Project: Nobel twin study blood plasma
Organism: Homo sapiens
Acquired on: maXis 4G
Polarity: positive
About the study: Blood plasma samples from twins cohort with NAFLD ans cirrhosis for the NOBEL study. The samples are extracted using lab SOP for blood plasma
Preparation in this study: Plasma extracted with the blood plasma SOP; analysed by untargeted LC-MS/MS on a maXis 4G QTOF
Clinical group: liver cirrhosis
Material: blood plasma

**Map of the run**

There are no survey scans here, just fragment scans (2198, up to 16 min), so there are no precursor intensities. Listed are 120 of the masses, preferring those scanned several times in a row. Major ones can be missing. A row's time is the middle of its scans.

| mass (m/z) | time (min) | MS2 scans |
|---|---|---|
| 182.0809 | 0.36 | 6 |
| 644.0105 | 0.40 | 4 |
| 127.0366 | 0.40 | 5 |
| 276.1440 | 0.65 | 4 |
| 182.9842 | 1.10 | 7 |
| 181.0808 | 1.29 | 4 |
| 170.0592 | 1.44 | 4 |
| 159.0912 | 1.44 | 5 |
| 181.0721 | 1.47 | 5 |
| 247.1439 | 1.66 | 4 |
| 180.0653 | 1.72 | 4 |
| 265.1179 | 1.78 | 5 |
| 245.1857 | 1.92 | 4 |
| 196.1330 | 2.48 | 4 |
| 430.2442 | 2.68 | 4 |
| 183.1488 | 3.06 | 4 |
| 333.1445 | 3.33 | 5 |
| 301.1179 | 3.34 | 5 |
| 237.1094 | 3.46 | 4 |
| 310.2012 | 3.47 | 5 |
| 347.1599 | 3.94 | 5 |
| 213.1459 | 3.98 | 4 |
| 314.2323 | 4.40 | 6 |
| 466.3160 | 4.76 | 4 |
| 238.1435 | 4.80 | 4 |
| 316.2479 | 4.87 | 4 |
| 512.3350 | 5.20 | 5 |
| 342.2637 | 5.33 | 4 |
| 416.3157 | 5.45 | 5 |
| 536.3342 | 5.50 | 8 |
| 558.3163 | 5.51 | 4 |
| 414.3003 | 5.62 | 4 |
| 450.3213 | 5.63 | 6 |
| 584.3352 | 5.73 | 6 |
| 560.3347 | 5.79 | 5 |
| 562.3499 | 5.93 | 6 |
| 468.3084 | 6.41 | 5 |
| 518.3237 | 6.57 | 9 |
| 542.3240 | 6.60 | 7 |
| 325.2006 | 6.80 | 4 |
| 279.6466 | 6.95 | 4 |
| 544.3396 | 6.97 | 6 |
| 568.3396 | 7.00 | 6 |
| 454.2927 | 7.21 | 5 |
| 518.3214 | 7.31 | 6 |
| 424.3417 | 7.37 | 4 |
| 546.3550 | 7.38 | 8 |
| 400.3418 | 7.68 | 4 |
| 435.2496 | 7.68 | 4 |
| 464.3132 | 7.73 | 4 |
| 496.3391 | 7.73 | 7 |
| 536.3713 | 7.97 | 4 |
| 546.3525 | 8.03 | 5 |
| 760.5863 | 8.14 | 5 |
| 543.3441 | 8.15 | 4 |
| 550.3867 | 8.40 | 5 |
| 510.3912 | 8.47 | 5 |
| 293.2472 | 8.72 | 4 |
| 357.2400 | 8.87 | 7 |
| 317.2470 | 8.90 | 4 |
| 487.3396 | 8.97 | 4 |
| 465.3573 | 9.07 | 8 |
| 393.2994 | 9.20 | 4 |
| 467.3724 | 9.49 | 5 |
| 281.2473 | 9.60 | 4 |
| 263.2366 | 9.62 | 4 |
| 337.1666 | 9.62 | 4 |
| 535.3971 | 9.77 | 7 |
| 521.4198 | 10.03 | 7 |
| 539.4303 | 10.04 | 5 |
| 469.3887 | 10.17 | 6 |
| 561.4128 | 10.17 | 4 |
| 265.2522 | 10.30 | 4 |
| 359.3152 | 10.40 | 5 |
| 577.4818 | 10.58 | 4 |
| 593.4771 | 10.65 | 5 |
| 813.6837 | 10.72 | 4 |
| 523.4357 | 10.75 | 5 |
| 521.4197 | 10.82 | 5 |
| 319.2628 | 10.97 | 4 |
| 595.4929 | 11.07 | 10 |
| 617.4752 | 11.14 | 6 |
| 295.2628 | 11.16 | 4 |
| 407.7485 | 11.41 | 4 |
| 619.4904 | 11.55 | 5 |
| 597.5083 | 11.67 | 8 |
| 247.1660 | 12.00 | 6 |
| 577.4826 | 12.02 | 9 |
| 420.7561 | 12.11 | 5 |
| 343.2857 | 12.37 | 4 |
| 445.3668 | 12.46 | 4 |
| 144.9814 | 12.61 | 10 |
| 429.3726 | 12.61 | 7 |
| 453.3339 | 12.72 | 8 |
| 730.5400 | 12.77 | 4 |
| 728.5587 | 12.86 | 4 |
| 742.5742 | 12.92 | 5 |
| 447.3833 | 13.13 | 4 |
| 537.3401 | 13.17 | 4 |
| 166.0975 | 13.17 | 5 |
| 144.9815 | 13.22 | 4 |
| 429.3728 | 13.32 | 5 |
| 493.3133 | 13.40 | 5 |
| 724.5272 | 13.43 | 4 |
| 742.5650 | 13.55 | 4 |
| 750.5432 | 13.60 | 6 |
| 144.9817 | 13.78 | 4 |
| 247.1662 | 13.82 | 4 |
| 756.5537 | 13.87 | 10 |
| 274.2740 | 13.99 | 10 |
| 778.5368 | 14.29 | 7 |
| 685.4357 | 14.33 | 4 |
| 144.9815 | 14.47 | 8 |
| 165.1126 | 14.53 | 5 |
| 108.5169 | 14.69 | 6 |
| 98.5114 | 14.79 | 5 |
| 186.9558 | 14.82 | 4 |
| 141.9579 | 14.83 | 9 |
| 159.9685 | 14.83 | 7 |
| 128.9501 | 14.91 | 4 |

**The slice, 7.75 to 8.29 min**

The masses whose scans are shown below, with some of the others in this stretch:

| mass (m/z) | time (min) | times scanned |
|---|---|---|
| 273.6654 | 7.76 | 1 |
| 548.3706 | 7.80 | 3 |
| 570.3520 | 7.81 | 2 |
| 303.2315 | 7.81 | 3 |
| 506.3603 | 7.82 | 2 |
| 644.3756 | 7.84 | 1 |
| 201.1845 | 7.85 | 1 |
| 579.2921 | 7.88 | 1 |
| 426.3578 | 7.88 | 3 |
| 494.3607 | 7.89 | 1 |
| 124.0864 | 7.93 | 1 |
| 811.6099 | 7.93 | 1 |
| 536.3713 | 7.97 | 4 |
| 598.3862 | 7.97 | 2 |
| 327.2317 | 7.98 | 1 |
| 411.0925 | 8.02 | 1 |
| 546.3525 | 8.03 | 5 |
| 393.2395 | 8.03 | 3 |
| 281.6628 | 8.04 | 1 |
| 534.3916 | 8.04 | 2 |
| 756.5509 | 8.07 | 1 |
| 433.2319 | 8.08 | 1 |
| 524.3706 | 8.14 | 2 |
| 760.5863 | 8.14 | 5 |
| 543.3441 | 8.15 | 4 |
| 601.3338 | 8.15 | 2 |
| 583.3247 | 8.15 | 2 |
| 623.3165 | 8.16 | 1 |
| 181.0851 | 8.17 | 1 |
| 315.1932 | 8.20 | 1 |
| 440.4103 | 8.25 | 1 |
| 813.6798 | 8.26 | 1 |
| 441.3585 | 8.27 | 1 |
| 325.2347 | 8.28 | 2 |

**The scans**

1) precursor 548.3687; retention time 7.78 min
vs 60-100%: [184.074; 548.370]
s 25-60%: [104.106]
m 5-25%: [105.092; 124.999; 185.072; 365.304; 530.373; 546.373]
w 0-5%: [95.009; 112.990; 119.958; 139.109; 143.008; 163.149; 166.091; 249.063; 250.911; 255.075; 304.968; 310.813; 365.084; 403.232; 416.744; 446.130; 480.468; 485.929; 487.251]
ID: [M+H]+ of LPC 20:2, C28H54NO7P (rule-based lipid annotation).
Peak assignments: 548.370 C28H55NO7P+ precursor; 365.304 C23H41O3+; 184.074 C5H15NO4P+; 124.999 C2H6O4P+; 104.106 C5H14NO+

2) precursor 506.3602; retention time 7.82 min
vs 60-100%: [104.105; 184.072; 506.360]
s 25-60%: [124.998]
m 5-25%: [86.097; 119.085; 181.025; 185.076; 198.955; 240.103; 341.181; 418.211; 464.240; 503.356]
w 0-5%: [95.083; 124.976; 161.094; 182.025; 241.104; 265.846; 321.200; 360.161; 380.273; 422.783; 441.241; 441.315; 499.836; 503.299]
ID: Ion formula C26H53NO6P+; adduct and structure open. This scan alone may not settle the call.

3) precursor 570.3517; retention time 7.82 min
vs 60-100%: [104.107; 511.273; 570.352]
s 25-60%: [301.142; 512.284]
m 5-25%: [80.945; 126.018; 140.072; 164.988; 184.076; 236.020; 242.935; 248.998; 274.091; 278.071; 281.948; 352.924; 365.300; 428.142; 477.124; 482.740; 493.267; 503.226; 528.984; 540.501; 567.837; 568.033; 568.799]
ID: Elutes with scan 1, and together they fit one molecule, C28H54NO7P, as [M+H]+ there and [M+Na]+ here. That would make the ion C28H54NNaO7P+.

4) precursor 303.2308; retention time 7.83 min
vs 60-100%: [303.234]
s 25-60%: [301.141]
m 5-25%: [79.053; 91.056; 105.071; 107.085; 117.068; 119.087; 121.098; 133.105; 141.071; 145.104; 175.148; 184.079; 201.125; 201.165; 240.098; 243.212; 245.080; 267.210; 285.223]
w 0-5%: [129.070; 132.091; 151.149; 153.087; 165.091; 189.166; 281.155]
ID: Small ions: 107.085 C8H11+.

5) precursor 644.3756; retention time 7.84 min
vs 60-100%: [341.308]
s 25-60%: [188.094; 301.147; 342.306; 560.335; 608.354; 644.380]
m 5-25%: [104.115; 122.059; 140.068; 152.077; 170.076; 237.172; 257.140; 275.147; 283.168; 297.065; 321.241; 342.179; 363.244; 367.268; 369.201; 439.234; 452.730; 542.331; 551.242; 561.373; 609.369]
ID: Best ion formula, uncertain: C29H59NO12P+.
Possible structures for C29H58NO12P [M+H]+ (probability): 0.14 CCCCCCCCCCCCCCCCCC(=O)OC(CO)COP(=O)(O)OCCNCC1(O)OCC(O)C(O)C1O; 0.09 CCCCCCCCCCCCCCCCCC(=O)OCC(O)COP(=O)(O)OCCNCC1(O)OCC(O)C(O)C1O; 0.77 none of these
Peak assignments: 644.380 C29H59NO12P+ precursor; 608.354 C29H55NO10P+ loss of 2 H2O; 561.373 C26H58O10P+ loss of C3HNO2; 560.335 C28H51NO8P+; 542.331 C28H48NO9+; 369.201 C16H34O7P+; 367.268 C18H39O7+; 341.308 C24H39N+•; 321.241 C20H33O3+; 301.147 C11H25O9+; 297.065 C17H14O3P+; 283.168 C19H23O2+; 275.147 C13H23O6+; 257.140 C16H19NO2+•; 237.172 C14H23NO2+•; 122.059 C7H8NO+

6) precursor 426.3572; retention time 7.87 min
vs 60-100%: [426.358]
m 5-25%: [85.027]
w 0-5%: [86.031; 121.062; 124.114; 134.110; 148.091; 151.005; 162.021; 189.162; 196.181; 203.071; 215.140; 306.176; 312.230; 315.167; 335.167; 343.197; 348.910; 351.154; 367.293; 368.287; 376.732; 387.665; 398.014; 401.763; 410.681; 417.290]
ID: Ion formula C25H48NO4+; adduct and structure open. This scan alone may not settle the call.

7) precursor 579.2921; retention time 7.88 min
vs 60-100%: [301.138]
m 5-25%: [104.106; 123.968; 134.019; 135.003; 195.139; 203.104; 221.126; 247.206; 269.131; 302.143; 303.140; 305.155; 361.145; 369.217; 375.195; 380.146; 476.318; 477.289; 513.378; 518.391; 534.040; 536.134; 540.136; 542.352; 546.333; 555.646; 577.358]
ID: Best ion formula, uncertain: C32H44NaO8+.
Peak assignments: 375.195 C25H27O3+; 369.217 C25H30NaO+; 305.155 C12H26NaO7+; 301.138 C16H22NaO4+; 269.131 C21H17+; 247.206 C17H27O+; 203.104 C11H16NaO2+

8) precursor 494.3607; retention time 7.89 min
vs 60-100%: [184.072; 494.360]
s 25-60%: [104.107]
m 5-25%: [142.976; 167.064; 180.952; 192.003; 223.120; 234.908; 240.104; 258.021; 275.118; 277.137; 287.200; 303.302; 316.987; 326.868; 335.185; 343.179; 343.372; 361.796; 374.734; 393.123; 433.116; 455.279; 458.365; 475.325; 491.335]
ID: Best ion formula, uncertain: C25H53NO6P+.
Peak assignments: 494.360 C25H53NO6P+ precursor; 223.120 C12H17NO3+•; 184.072 C5H15NO4P+; 104.107 C5H14NO+

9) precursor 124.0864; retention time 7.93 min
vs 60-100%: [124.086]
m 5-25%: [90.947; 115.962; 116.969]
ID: Best ion formula, uncertain: C6H10N3+.

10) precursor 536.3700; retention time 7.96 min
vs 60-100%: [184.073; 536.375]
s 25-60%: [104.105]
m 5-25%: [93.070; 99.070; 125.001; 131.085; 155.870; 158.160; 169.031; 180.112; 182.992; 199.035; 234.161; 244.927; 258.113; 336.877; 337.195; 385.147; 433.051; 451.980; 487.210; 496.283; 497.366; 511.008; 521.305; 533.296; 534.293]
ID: Small ions: 131.085 C10H11+, 93.070 C7H9+.

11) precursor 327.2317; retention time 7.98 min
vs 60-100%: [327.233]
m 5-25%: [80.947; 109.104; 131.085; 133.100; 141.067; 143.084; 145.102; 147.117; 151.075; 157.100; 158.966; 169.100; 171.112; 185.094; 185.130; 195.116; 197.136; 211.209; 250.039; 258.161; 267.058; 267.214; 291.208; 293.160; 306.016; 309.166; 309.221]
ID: Ion formula C22H31O2+; adduct and structure open.

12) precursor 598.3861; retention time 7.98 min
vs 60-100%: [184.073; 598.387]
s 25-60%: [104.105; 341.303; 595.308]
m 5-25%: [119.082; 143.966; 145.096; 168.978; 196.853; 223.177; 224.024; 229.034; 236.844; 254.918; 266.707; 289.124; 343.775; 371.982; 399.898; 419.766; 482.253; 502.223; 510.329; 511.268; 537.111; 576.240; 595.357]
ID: Best ion formula, uncertain: C32H57NO7P+.

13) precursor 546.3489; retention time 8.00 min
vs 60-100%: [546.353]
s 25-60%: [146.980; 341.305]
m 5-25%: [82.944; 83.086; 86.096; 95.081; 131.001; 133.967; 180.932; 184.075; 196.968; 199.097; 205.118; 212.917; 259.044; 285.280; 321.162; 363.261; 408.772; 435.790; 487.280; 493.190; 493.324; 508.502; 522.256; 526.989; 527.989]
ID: Likely formula C26H54NO7P ([M+Na]+, ion C26H54NNaO7P+). Class: Glycerophospholipids. This scan alone may not settle the call.
Peak assignments: 546.353 C26H54NNaO7P+ precursor; 493.324 C23H51NaO7P+ loss of C3H3N; 487.280 C23H45NaO7P+ loss of C3H9N; 341.305 C21H41O3+; 199.097 C13H13NO+•; 184.075 C12H10NO+; 146.980 C2H5NaO4P+; 86.096 C5H12N+; 83.086 C6H11+

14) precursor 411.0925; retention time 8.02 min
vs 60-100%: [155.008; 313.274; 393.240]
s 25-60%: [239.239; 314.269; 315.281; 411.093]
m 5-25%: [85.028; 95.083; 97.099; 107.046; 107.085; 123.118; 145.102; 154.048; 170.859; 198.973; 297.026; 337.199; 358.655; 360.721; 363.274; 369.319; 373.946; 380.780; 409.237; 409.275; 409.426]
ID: Best ion formula, uncertain: C20H15F3N2NaO3+. This ion alone may not settle the call. Much of the strong signal is not assigned to this ion.

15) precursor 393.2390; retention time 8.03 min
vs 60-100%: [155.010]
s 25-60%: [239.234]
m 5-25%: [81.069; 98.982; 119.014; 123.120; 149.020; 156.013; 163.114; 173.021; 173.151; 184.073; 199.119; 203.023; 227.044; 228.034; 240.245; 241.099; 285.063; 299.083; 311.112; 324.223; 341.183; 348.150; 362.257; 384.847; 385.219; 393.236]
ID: Best ion formula, uncertain: C19H38O6P+.

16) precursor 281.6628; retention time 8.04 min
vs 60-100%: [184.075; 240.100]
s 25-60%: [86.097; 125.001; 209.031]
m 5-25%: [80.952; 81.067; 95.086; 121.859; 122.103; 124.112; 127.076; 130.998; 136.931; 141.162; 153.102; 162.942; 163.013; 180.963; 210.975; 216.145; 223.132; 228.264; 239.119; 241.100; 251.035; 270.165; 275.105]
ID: Not annotated.

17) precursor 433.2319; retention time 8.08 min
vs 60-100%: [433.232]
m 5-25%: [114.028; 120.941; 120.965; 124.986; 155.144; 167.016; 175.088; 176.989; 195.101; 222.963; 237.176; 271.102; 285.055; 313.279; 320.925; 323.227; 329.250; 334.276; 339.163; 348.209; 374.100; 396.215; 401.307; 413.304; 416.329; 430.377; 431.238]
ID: Best ion formula, uncertain: C19H39NaO7P+.

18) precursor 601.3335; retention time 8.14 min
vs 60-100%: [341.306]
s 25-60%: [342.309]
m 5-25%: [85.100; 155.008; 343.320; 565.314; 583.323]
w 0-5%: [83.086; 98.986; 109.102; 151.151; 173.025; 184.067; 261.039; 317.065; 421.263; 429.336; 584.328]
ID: Best ion formula, uncertain: C27H54O12P+. This scan alone may not settle the call.

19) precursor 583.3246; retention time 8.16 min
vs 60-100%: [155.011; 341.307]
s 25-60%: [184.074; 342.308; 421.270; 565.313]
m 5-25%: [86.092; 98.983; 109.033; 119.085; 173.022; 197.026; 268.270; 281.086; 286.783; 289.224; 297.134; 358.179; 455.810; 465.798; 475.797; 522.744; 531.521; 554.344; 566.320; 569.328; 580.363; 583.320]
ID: Best formula C28H39FN10O3 as [M+H]+; not identified further.
Peak assignments: 583.320 C28H40FN10O3+ precursor; 566.320 C28H39FN10O2+•; 565.313 C28H38FN10O2+ loss of H2O; 119.085 C9H11+; 109.033 C6H4FN+•

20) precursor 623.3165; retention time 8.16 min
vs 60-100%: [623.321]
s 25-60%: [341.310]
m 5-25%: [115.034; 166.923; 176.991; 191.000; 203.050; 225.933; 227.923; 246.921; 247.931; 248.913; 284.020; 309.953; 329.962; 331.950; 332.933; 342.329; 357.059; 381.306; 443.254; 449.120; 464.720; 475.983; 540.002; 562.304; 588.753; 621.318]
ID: Best ion formula, uncertain: C27H53NaO12P+. This scan alone may not settle the call.

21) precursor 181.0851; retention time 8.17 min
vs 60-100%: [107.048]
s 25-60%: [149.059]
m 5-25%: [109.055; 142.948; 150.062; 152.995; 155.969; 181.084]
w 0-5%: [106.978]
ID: Best ion formula, uncertain: C10H13O3+.

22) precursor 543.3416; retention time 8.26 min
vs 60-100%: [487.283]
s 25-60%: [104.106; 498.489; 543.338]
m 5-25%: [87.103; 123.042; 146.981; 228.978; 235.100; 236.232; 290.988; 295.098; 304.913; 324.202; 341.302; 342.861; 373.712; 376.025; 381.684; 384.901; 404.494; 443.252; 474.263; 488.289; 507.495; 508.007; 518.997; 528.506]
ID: Best ion formula, uncertain: C27H53NaO7P+. This ion alone may not settle the call.

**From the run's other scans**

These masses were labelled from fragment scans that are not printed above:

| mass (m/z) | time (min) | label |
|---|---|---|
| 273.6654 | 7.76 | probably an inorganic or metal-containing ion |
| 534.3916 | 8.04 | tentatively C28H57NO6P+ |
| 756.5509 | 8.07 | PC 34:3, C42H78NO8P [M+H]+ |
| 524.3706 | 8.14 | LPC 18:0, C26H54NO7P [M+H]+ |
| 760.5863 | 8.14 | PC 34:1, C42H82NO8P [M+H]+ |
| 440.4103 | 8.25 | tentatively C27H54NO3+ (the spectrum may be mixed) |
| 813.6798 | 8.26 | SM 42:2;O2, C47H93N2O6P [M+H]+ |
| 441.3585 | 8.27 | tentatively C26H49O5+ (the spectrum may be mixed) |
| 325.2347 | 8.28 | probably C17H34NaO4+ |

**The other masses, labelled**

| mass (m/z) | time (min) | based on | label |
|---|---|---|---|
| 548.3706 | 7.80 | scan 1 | LPC 20:2, C28H54NO7P [M+H]+ |
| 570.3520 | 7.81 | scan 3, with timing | probably [M+Na]+ of the molecule that gives 548.3706 (LPC 20:2) |
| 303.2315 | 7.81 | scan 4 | unknown |
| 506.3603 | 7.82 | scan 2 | probably C26H53NO6P+ |
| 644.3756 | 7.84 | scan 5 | tentatively C29H59NO12P+ |
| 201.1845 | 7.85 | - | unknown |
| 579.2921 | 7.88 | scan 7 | tentatively C32H44NaO8+ |
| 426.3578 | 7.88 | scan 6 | probably C25H48NO4+ |
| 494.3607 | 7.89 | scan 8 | tentatively C25H53NO6P+ |
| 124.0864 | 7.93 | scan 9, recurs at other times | tentatively C6H10N3+ (perhaps background, or a peak's tail) |
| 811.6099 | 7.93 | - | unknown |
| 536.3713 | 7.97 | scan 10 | unknown |
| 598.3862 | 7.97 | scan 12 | tentatively C32H57NO7P+ |
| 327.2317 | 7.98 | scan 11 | probably C22H31O2+ |
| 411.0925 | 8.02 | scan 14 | tentatively C20H15F3N2NaO3+ (the spectrum may be mixed) |
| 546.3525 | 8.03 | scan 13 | probably C26H54NO7P [M+Na]+ |
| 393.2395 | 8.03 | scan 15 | tentatively C19H38O6P+ |
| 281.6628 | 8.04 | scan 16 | unknown |
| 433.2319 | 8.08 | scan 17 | tentatively C19H39NaO7P+ |
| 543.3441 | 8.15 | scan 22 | tentatively C27H53NaO7P+ |
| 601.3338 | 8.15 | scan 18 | tentatively C27H54O12P+ |
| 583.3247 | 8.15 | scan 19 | probably C28H39FN10O3 [M+H]+ |
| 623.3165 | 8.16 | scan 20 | tentatively C27H53NaO12P+ |
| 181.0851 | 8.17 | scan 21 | tentatively C10H13O3+ |
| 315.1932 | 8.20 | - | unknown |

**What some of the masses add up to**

- At 7.80 min, 2 masses probably come from one molecule, LPC 20:2 (C28H54NO7P): 548.3706 [M+H]+ and 570.3520 [M+Na]+.